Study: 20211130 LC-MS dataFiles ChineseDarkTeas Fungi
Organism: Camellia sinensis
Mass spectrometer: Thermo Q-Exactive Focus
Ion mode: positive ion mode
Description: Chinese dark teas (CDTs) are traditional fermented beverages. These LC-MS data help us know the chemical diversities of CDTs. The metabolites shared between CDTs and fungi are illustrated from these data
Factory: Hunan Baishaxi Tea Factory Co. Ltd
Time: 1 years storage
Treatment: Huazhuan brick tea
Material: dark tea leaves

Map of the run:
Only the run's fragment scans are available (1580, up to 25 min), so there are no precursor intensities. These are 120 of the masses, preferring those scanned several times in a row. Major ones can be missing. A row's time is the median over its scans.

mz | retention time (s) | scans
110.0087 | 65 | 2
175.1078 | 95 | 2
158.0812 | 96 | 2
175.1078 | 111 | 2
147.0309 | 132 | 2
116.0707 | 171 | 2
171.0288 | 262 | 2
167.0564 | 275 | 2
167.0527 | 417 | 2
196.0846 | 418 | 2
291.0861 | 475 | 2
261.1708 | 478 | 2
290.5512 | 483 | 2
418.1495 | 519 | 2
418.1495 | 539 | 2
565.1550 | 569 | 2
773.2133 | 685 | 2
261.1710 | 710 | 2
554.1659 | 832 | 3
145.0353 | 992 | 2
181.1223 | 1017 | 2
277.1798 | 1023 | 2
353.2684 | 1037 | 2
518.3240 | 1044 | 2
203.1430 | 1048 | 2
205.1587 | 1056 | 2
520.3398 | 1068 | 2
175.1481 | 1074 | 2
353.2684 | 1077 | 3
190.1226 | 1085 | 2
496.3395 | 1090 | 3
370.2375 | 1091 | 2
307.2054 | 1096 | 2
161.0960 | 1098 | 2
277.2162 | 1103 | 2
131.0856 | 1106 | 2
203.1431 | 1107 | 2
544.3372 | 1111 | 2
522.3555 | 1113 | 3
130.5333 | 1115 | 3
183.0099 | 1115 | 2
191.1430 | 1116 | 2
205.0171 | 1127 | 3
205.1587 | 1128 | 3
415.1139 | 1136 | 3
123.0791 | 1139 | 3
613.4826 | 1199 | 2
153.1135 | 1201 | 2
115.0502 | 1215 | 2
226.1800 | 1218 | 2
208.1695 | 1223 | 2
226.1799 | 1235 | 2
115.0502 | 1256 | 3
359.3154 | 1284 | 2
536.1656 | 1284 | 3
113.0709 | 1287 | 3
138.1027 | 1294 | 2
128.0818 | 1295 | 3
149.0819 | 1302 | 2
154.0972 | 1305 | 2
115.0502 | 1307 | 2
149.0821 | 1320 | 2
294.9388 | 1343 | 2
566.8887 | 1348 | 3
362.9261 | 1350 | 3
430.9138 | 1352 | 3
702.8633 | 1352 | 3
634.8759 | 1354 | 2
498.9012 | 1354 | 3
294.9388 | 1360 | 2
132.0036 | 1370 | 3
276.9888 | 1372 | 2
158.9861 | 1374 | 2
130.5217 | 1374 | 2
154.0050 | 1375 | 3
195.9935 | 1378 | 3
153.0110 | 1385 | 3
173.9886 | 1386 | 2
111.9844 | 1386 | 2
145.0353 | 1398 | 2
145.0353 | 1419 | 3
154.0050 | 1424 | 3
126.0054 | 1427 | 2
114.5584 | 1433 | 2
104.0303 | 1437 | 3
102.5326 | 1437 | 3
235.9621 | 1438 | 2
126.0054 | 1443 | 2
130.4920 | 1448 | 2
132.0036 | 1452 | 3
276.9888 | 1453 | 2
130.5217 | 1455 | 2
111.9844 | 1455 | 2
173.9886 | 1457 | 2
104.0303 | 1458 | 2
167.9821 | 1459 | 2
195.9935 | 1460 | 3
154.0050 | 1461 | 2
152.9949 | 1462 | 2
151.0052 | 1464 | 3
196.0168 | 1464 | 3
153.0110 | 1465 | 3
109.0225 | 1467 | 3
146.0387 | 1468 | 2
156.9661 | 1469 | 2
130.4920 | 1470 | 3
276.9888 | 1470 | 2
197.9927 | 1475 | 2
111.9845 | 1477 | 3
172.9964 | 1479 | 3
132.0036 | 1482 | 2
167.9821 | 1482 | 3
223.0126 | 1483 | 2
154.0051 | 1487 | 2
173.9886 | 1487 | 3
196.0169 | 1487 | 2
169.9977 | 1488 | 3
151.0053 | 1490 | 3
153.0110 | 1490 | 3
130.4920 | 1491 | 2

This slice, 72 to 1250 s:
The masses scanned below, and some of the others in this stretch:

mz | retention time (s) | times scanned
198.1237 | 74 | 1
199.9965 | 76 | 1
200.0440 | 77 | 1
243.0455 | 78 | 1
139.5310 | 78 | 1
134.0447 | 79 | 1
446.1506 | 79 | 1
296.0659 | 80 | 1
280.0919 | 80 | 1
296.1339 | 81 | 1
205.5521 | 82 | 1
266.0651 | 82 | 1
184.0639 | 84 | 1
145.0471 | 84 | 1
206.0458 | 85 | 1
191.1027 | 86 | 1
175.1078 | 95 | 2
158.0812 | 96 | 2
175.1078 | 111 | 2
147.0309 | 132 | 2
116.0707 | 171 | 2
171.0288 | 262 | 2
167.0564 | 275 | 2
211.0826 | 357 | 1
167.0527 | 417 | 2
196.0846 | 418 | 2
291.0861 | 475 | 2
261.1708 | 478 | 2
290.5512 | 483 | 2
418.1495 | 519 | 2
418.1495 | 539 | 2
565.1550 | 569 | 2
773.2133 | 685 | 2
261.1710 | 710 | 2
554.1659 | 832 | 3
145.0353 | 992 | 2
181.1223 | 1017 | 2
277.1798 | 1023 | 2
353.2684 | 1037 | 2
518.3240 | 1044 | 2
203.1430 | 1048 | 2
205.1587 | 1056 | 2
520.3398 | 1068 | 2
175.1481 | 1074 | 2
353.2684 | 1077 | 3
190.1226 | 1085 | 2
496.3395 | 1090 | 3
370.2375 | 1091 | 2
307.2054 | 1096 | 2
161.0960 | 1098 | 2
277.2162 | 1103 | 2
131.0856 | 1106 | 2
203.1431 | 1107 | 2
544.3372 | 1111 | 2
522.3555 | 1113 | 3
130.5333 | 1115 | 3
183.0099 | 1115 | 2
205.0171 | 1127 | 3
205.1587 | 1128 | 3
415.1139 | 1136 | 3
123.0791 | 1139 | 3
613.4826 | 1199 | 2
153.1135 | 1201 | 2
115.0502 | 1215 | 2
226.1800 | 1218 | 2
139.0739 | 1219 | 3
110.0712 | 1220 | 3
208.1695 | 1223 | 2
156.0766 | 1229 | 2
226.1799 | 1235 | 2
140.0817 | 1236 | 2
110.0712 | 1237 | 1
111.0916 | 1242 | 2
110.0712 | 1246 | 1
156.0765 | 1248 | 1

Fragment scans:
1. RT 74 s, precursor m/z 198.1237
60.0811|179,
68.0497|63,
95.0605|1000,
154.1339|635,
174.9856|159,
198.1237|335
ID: [M+H]+ of C9H15N3O2, probably Hercynine, C[N+](C)(C)C(Cc1cnc[nH]1)C(=O)[O-]. Estimated probability 0.70. Likely class: Carboxylic acids and derivatives.
Fragment ions:
  m/z 60.0811 C3H10N+ protonated trimethylamine
  m/z 68.0497 C4H6N+
  m/z 95.0605 C5H7N2+
  m/z 154.1339 C8H16N3+
  m/z 198.1237 C9H16N3O2+ precursor
Chance of each structure for C9H15N3O2 [M+H]+:
  Hercynine, C[N+](C)(C)C(Cc1cnc[nH]1)C(=O)[O-] 0.70
  not listed 0.30

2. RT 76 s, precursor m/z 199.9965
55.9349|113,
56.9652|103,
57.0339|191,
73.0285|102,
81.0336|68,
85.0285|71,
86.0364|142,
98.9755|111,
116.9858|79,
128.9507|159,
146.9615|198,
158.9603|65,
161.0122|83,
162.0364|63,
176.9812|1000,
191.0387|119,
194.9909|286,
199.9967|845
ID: Probably not a sample metabolite as such: iron adduct ion, FeC2H9N4O2Na+. Estimated probability 0.93.

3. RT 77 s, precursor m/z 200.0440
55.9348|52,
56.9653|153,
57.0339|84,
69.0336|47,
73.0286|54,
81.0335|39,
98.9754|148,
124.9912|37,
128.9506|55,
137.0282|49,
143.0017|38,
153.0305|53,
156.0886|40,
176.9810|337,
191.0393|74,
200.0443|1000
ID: Low-mass fragments fit 81.0335 C5H5O+, 69.0336 C4H5O+, 57.0339 C3H5O+.

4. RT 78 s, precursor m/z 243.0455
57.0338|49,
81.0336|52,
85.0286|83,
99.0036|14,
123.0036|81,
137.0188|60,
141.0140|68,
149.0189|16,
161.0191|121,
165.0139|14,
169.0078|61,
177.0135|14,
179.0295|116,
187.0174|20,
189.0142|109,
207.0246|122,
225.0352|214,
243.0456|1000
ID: Mass differences fit H2O to 225.0352, 2 H2O to 207.0246, 3 H2O to 189.0142, CH2O2 + H2O to 179.0295. Low-mass fragments fit 85.0286 C4H5O2+, 81.0336 C5H5O+, 57.0338 C3H5O+.

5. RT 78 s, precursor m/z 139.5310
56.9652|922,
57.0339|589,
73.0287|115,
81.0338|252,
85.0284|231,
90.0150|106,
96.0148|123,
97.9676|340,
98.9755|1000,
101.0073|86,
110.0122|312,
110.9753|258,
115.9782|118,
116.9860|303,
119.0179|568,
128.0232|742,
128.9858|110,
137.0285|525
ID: No confident match or formula.

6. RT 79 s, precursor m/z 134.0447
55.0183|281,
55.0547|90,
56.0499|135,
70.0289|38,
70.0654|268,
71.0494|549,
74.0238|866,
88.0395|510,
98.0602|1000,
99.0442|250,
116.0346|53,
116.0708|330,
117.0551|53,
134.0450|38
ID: Aspartic acid, NC(CC(=O)O)C(=O)O; C4H7NO4, [M+H]+. No standard was run.

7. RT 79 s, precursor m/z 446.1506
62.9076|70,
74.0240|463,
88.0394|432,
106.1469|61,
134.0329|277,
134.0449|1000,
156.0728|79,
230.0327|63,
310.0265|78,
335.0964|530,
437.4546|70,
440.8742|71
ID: Low-mass fragments fit 88.0394 C3H6NO2+, 74.0240 C2H4NO2+.

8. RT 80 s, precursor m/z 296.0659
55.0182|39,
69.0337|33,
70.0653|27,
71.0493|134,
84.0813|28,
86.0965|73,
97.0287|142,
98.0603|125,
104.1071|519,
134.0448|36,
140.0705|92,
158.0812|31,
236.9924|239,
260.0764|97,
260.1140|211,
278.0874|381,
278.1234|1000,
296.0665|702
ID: Composition C8H20KNO6P+; not identified further. This scan alone may not settle the call.

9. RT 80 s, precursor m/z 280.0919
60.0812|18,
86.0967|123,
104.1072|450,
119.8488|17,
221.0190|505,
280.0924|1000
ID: Glycero-3-phosphocholine, C[N+](C)(C)CCOP(=O)([O-])OCC(O)CO; C8H20NO6P, [M+Na]+. No standard was run. Estimated probability 0.98. Likely class: Glycerophospholipids.
Fragment ions:
  m/z 86.0967 C5H12N+
  m/z 104.1072 C5H14NO+ choline
  m/z 221.0190 C5H11NaO6P+ (*CCOP(=O)([O-])OCC(O)CO)
  m/z 280.0924 C8H20NNaO6P+ precursor
Chance of each structure for C8H20NO6P [M+Na]+:
  Glycero-3-phosphocholine, C[N+](C)(C)CCOP(=O)([O-])OCC(O)CO 0.98
  not listed 0.02

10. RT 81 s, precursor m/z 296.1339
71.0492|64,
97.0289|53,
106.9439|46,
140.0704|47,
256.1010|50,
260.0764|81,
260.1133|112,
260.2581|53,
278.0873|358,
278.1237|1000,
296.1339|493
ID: Best ion formula, uncertain: C11H22NO8+. This ion alone may not settle the call. Estimated probability 0.87.
Fragment ions:
  m/z 71.0492 C4H7O+
  m/z 97.0289 C5H5O2+
  m/z 140.0704 C7H10NO2+
  m/z 260.1133 C11H18NO6+
  m/z 278.1237 C11H20NO7+
  m/z 296.1339 C11H22NO8+ precursor

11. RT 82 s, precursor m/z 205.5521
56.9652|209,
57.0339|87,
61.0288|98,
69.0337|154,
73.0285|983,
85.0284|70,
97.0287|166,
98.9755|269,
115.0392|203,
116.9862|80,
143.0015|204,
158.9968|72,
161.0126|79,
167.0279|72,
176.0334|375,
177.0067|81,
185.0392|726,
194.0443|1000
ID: No confident match or formula.

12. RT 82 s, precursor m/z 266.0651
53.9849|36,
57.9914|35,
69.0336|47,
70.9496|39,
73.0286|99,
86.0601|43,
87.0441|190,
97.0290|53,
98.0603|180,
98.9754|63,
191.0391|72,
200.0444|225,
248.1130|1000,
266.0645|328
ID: Low-mass fragments fit 98.0603 C5H8NO+, 97.0290 C5H5O2+, 87.0441 C4H7O2+, 73.0286 C3H5O2+.

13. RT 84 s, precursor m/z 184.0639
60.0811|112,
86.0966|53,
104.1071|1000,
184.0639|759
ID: [M+H]+ of C5H13NO4S, probably choline sulfate, C[N+](C)(C)CCOS(=O)(=O)[O-]. Estimated probability 0.82. Likely class: Organic sulfuric acids and derivatives.
Fragment ions:
  m/z 60.0811 C3H10N+ protonated trimethylamine
  m/z 86.0966 C5H12N+
  m/z 104.1071 C5H14NO+ choline
  m/z 184.0639 C5H14NO4S+ precursor
Chance of each structure for C5H13NO4S [M+H]+:
  choline sulfate, C[N+](C)(C)CCOS(=O)(=O)[O-] 0.82
  not listed 0.18

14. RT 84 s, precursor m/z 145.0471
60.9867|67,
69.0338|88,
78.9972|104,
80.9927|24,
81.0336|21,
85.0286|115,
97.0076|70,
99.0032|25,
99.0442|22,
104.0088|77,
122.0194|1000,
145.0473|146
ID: Composition C4H10NaO4+; not identified further. Some main peaks are unassigned, so the spectrum may be mixed.

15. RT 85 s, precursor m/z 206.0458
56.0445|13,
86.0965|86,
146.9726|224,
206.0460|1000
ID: Comes out with scan 13, and together they fit one molecule, C5H13NO4S, as [M+H]+ there and [M+Na]+ here. That would make the ion C5H13NNaO4S+.
Fragment ions:
  m/z 86.0965 C5H12N+
  m/z 146.9726 C2H4NaO4S+
  m/z 206.0460 C5H13NNaO4S+ precursor
Chance of each structure for C5H13NO4S [M+Na]+:
  choline sulfate, C[N+](C)(C)CCOS(=O)(=O)[O-] 0.39
  not listed 0.61

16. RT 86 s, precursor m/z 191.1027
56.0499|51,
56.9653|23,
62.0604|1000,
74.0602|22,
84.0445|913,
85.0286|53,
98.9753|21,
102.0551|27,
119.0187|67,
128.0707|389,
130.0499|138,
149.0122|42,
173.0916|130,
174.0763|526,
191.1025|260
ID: [M+H]+ of C7H14N2O4; best candidate, uncertain: n5-(2-hydroxyethyl)-l-glutamine, NC(CCC(=O)NCCO)C(=O)O. Estimated probability 0.64. Likely class: Carboxylic acids and derivatives.
Fragment ions:
  m/z 56.0499 C3H6N+
  m/z 62.0604 C2H8NO+
  m/z 84.0445 C4H6NO+
  m/z 85.0286 C4H5O2+
  m/z 128.0707 C6H10NO2+
  m/z 130.0499 C5H8NO3+
  m/z 173.0916 C7H13N2O3+
  m/z 174.0763 C7H12NO4+
  m/z 191.1025 C7H15N2O4+ precursor
Chance of each structure for C7H14N2O4 [M+H]+:
  n5-(2-hydroxyethyl)-l-glutamine, NC(CCC(=O)NCCO)C(=O)O 0.64
  2-amino-5-(2-aminoethoxy)-5-oxopentanoic acid, NCCOC(=O)CCC(N)C(=O)O 0.12
  not listed 0.24

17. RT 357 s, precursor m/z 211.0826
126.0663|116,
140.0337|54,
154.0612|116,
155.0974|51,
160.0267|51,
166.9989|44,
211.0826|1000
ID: [M+H]+ of C8H10N4O3; best candidate, uncertain: 1,3,7-trimethyluric acid, Cn1c(=O)c2c(nc(O)n2C)n(C)c1=O. Estimated probability 0.55.
Fragment ions:
  m/z 126.0663 C5H8N3O+
  m/z 140.0337 C6H6NO3+
  m/z 154.0612 C6H8N3O2+
  m/z 211.0826 C8H11N4O3+ precursor
Chance of each structure for C8H10N4O3 [M+H]+:
  1,3,7-trimethyluric acid, Cn1c(=O)c2c(nc(O)n2C)n(C)c1=O 0.55
  1,3,9-trimethyluric acid, Cn1c(=O)c2[nH]c(=O)n(C)c2n(C)c1=O 0.19
  6-methyl-1-(1,2,4-oxadiazol-3-ylmethyl)piperazine-2,5-dione, CC1C(=O)NCC(=O)N1Cc1ncon1 0.12
  not listed 0.14

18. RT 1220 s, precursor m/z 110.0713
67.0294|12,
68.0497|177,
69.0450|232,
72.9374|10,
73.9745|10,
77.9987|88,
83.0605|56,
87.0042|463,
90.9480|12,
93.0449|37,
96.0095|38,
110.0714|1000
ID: Best ion formula, uncertain: C5H8N3+.

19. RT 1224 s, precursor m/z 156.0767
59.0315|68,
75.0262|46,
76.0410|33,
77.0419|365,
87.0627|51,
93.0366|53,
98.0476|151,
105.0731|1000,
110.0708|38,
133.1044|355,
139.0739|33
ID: Best ion formula, uncertain: C6H10N3O2+. Some main peaks are unassigned, so the spectrum may be mixed.

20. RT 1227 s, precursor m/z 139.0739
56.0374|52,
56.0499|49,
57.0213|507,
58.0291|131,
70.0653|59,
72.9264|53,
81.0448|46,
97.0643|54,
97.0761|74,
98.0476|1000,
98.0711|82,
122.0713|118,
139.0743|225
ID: Low-mass fragments fit 122.0713 C6H8N3+, 98.0711 C4H8N3+, 97.0761 C5H9N2+, 70.0653 C4H8N+.

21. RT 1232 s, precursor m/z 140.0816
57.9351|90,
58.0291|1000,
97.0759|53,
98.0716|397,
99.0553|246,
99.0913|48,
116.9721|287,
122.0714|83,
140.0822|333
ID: Likely formula C6H9N3O ([M+H]+, ion C6H10N3O+). Estimated probability 0.88.
Fragment ions:
  m/z 58.0291 C2H4NO+
  m/z 97.0759 C5H9N2+
  m/z 98.0716 C4H8N3+
  m/z 99.0553 C4H7N2O+
  m/z 122.0714 C6H8N3+
  m/z 140.0822 C6H10N3O+ precursor
Chance of each structure for C6H9N3O [M+H]+:
  2-methoxy-4,6-dimethyl-1,3,5-triazine, COc1nc(C)nc(C)n1 0.15
  not listed 0.85

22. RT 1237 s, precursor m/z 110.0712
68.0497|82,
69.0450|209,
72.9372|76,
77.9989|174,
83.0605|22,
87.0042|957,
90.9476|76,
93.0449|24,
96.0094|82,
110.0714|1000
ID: Composition C5H8N3+; not identified further. This scan alone may not settle the call.

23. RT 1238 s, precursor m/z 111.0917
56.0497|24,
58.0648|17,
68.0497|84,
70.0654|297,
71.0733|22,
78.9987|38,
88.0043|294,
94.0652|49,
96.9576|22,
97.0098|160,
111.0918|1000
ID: Composition C6H11N2+; not identified further.

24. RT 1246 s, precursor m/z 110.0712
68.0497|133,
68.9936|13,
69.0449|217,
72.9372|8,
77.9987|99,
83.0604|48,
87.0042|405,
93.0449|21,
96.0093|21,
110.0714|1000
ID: Best ion formula, uncertain: C5H8N3+.

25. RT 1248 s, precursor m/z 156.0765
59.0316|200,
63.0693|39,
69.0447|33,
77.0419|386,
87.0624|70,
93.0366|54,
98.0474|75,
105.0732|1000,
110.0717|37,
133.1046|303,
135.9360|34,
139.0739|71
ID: Best ion formula, uncertain: C6H10N3O2+. This scan alone may not settle the call. Some main peaks are unassigned, so the spectrum may be mixed.

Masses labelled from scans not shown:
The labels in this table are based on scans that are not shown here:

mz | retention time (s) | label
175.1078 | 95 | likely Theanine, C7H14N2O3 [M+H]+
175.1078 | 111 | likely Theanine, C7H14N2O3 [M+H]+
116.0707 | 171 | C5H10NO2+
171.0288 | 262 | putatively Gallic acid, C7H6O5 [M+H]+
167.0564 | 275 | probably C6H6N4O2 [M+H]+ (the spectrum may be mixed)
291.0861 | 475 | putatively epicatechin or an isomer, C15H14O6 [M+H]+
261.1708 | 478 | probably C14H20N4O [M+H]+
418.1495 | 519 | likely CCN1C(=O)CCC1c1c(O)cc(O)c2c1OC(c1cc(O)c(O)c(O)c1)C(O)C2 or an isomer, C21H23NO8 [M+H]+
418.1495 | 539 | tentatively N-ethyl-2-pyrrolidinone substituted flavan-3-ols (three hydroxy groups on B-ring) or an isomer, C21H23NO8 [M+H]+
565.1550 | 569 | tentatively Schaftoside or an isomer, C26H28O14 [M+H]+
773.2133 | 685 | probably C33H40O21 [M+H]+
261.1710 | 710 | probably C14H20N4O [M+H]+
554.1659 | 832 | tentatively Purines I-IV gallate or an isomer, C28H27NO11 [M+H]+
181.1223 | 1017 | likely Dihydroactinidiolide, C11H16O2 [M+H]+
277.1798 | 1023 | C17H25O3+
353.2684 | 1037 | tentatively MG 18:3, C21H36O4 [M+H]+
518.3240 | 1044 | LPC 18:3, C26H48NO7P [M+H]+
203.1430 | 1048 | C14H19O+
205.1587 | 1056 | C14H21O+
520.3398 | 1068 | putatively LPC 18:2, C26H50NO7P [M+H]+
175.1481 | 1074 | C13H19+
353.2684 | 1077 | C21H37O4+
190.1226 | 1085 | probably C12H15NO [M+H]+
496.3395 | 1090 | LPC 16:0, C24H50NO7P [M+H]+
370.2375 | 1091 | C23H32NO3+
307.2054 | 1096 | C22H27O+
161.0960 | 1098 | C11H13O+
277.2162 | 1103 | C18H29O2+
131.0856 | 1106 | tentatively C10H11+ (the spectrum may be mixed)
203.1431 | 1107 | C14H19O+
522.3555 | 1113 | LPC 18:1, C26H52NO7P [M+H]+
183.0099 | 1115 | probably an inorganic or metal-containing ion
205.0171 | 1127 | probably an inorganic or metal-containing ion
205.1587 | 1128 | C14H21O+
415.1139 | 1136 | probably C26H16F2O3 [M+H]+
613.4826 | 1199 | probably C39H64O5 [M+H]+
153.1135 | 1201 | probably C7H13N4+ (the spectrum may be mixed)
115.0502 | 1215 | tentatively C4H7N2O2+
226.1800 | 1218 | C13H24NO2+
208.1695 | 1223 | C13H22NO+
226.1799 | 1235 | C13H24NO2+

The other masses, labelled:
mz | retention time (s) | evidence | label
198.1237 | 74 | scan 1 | likely Hercynine, C9H15N3O2 [M+H]+
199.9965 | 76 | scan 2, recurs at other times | probably an iron adduct ion (perhaps background, or a peak's tail)
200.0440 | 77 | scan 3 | not assigned
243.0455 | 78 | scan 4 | not assigned
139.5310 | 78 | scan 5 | not assigned
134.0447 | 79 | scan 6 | likely Aspartic acid, C4H7NO4 [M+H]+
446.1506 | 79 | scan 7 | not assigned
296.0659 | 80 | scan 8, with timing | probably [M+K]+ of the molecule that gives 280.0919 (Glycero-3-phosphocholine)
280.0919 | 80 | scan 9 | Glycero-3-phosphocholine, C8H20NO6P [M+Na]+
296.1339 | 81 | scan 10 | tentatively C11H22NO8+
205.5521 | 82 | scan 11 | not assigned
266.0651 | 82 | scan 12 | not assigned
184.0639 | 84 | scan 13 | likely choline sulfate, C5H13NO4S [M+H]+
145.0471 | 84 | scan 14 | probably C4H10NaO4+ (the spectrum may be mixed)
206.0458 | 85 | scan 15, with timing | probably [M+Na]+ of the molecule that gives 184.0639 (likely choline sulfate)
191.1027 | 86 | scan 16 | tentatively n5-(2-hydroxyethyl)-l-glutamine, C7H14N2O4 [M+H]+
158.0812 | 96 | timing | probably [M+H-NH3]+ of the molecule that gives 175.1078 (likely Theanine)
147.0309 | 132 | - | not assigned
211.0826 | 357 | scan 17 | tentatively 1,3,7-trimethyluric acid, C8H10N4O3 [M+H]+
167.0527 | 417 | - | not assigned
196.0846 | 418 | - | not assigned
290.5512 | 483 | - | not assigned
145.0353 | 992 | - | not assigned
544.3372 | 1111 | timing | probably [M+Na]+ of the molecule that gives 522.3555 (LPC 18:1)
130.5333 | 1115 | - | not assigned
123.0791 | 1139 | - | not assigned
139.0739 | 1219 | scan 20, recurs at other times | not assigned (perhaps background, or a peak's tail)
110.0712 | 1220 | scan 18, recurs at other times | tentatively C5H8N3+ (perhaps background, or a peak's tail)
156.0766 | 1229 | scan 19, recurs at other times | tentatively C6H10N3O2+ (the spectrum may be mixed) (perhaps background, or a peak's tail)
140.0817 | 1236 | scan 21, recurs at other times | probably C6H9N3O [M+H]+ (perhaps background, or a peak's tail)
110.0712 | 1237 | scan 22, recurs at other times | probably C5H8N3+ (perhaps background, or a peak's tail)
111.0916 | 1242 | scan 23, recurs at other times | probably C6H11N2+ (perhaps background, or a peak's tail)
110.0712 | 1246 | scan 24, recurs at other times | tentatively C5H8N3+ (perhaps background, or a peak's tail)
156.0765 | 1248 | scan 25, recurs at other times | tentatively C6H10N3O2+ (the spectrum may be mixed) (perhaps background, or a peak's tail)

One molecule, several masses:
- At 80 s, 2 masses probably come from one molecule, Glycero-3-phosphocholine (C8H20NO6P): 280.0919 [M+Na]+ and 296.0659 [M+K]+.
- At 84 s, 2 masses probably come from one molecule, likely choline sulfate (C5H13NO4S): 184.0639 [M+H]+ and 206.0458 [M+Na]+.
- At 95 s, 2 masses probably come from one molecule, likely Theanine (C7H14N2O3): 175.1078 [M+H]+ and 158.0812 [M+H-NH3]+.
- At 1113 s, 2 masses probably come from one molecule, LPC 18:1 (C26H52NO7P): 522.3555 [M+H]+ and 544.3372 [M+Na]+.